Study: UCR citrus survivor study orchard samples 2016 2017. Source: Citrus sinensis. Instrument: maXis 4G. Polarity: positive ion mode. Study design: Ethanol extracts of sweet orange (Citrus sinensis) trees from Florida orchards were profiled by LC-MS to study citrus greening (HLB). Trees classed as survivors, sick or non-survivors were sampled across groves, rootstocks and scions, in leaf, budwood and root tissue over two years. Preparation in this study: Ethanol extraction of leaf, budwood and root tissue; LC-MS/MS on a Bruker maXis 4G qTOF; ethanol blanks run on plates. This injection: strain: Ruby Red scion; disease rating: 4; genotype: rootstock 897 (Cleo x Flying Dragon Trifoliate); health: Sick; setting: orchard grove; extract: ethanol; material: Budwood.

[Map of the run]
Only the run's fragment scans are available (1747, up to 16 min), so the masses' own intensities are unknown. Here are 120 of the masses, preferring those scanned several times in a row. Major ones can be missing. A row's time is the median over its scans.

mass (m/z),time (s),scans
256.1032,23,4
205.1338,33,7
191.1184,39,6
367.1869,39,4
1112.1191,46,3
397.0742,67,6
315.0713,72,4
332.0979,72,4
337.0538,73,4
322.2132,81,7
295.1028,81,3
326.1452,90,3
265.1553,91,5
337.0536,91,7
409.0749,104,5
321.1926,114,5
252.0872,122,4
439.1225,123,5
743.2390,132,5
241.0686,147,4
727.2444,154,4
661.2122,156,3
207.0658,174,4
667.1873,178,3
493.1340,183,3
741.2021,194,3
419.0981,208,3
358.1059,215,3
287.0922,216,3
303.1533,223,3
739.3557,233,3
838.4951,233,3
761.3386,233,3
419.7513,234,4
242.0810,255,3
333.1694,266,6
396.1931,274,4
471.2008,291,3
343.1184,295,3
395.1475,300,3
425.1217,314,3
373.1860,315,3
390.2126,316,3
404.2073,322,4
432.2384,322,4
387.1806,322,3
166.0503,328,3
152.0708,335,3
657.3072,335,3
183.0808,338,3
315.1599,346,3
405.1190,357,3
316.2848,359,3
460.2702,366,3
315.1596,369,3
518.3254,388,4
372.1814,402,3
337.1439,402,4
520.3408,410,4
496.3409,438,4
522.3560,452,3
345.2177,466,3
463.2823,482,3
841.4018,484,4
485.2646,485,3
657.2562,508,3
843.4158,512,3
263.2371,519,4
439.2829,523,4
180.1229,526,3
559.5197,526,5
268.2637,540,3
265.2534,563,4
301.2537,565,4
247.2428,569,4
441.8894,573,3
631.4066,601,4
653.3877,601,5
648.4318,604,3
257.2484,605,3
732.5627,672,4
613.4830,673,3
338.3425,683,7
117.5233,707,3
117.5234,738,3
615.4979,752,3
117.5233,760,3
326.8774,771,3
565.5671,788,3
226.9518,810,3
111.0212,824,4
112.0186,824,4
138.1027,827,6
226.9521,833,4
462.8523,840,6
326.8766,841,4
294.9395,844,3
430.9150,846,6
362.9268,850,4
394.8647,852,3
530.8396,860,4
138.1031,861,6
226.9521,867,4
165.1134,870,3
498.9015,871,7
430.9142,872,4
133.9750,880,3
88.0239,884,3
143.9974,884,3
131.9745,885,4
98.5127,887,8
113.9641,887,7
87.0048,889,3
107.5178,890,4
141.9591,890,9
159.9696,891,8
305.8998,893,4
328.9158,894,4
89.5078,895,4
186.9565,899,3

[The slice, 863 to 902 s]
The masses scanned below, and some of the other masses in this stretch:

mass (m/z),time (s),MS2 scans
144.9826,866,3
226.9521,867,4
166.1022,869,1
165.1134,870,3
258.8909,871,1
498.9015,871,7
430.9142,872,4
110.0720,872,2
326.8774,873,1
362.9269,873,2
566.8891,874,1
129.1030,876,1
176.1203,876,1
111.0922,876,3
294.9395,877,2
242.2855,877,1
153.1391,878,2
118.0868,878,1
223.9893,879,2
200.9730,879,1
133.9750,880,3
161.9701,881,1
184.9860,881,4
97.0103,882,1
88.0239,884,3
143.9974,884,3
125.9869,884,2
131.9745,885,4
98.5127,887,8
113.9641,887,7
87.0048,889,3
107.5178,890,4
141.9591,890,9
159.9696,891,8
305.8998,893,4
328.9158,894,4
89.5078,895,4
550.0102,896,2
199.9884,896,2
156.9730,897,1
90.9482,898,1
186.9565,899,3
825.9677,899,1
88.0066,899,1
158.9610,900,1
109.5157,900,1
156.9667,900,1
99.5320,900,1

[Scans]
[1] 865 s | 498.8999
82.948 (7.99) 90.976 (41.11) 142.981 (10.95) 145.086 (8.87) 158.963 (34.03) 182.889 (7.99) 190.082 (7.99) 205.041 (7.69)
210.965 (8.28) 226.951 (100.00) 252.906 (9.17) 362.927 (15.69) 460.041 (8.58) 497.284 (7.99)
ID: Likely salt cluster ion.

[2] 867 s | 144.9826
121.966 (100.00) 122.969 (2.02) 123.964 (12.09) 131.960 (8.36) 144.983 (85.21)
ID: Likely inorganic or metal-containing ion.

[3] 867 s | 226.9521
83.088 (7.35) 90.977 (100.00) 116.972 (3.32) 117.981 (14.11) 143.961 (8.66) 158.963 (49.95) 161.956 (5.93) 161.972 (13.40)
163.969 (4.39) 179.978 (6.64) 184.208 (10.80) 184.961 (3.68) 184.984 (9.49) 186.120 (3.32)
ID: Likely salt cluster ion.

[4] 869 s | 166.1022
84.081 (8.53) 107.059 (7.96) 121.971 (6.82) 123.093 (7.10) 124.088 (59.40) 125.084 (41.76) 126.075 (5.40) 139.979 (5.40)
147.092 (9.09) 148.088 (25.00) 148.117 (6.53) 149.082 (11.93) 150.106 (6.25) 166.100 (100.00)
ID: Unassigned.

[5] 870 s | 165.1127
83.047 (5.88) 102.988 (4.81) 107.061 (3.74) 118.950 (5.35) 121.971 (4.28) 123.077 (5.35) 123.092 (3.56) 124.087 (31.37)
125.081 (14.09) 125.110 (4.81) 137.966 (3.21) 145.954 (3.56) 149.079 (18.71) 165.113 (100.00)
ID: Ion formula probably C8H13N4+. This scan alone may not settle the call.

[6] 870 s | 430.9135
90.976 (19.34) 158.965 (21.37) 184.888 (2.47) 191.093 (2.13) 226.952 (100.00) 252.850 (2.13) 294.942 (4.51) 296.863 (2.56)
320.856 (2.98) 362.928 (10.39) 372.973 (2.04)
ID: Likely salt cluster ion.

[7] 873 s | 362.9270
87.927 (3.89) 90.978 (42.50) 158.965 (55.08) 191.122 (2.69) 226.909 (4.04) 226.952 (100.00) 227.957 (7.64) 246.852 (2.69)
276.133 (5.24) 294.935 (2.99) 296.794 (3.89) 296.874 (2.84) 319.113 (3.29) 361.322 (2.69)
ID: Likely salt cluster ion.

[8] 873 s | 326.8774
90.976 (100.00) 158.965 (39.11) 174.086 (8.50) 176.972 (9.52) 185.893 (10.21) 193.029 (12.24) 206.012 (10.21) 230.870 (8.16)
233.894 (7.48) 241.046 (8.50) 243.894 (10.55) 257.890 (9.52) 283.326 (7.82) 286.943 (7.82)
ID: Likely inorganic or metal-containing ion.

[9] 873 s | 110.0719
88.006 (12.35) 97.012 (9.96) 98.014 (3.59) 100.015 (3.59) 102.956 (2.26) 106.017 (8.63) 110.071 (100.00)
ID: Ion formula probably C5H8N3+.

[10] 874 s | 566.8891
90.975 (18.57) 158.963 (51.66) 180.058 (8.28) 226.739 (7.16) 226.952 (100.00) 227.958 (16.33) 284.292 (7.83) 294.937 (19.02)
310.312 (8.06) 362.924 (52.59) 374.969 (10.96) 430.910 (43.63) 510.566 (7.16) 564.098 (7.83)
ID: Likely salt cluster ion.

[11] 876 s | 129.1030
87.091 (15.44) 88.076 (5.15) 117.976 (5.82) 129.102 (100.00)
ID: The ion is C6H13N2O+. This scan alone may not settle the call.

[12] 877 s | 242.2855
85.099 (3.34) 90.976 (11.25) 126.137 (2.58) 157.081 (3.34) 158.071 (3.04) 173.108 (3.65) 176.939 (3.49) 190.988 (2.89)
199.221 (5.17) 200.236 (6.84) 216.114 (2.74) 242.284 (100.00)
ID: The ion is C16H36N+. This scan alone may not settle the call.

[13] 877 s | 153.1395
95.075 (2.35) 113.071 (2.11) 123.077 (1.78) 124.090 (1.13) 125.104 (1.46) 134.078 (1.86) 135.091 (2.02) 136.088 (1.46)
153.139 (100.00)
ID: Ion formula probably C9H17N2+. This scan alone may not settle the call.

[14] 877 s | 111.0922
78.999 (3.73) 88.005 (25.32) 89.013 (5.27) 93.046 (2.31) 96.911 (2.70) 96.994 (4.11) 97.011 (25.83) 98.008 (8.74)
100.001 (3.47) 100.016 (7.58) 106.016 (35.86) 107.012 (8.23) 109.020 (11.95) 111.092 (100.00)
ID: Ion formula probably C6H11N2+. This scan alone may not settle the call.

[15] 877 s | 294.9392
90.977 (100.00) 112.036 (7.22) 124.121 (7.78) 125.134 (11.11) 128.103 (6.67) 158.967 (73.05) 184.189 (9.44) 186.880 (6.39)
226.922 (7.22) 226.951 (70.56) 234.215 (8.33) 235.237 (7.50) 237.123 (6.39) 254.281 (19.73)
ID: Likely salt cluster ion.

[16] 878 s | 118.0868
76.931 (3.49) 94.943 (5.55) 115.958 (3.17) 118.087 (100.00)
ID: Ion formula probably C5H12NO2+.

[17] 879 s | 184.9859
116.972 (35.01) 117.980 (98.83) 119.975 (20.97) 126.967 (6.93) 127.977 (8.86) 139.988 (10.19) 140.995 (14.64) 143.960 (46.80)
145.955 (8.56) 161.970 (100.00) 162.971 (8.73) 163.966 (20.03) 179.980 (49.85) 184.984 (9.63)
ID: Likely inorganic or metal-containing ion.

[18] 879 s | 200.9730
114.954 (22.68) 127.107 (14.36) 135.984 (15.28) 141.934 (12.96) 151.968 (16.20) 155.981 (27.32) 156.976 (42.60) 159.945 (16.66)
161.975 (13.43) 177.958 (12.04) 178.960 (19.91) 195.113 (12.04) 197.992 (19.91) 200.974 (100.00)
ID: Likely inorganic or metal-containing ion.

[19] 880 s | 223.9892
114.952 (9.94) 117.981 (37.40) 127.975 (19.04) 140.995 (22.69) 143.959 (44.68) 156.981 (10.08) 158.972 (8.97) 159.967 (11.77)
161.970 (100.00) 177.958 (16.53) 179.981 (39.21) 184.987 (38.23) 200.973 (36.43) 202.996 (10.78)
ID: Likely inorganic or metal-containing ion.

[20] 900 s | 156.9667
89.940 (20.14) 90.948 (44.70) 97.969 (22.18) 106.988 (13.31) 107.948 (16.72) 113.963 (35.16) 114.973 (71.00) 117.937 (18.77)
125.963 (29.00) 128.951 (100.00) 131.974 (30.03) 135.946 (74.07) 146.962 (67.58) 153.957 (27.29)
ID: Likely inorganic or metal-containing ion.

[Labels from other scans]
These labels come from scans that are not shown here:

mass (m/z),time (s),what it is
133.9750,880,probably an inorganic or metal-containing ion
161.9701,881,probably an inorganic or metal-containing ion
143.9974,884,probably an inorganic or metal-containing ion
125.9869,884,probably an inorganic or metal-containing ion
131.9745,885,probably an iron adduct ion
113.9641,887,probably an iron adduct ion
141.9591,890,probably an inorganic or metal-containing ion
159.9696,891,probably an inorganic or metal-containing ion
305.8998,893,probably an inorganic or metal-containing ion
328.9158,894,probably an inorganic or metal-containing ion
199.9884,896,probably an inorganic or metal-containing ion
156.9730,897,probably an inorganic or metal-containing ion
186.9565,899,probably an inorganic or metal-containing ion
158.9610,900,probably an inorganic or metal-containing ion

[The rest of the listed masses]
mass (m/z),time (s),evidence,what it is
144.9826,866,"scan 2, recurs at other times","probably an inorganic or metal-containing ion (perhaps background, or a peak's tail)"
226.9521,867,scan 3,probably a salt cluster ion
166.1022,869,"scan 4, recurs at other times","unknown (perhaps background, or a peak's tail)"
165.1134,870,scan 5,tentatively C8H13N4+
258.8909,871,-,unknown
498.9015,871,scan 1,probably a salt cluster ion
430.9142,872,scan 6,probably a salt cluster ion
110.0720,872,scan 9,tentatively C5H8N3+
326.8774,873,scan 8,probably an inorganic or metal-containing ion
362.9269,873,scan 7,probably a salt cluster ion
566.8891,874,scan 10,probably a salt cluster ion
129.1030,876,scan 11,probably C6H13N2O+
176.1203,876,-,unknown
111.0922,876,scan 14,tentatively C6H11N2+
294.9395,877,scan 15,probably a salt cluster ion
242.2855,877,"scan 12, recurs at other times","probably C16H36N+ (perhaps background, or a peak's tail)"
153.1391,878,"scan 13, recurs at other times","tentatively C9H17N2+ (perhaps background, or a peak's tail)"
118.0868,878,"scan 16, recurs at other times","tentatively C5H12NO2+ (perhaps background, or a peak's tail)"
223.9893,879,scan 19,probably an inorganic or metal-containing ion
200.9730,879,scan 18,probably an inorganic or metal-containing ion
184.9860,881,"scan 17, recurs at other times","probably an inorganic or metal-containing ion (perhaps background, or a peak's tail)"
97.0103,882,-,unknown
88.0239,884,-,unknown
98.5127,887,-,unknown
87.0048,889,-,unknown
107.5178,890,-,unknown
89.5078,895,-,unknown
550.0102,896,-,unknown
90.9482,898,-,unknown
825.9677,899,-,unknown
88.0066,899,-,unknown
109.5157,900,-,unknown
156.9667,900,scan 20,probably an inorganic or metal-containing ion
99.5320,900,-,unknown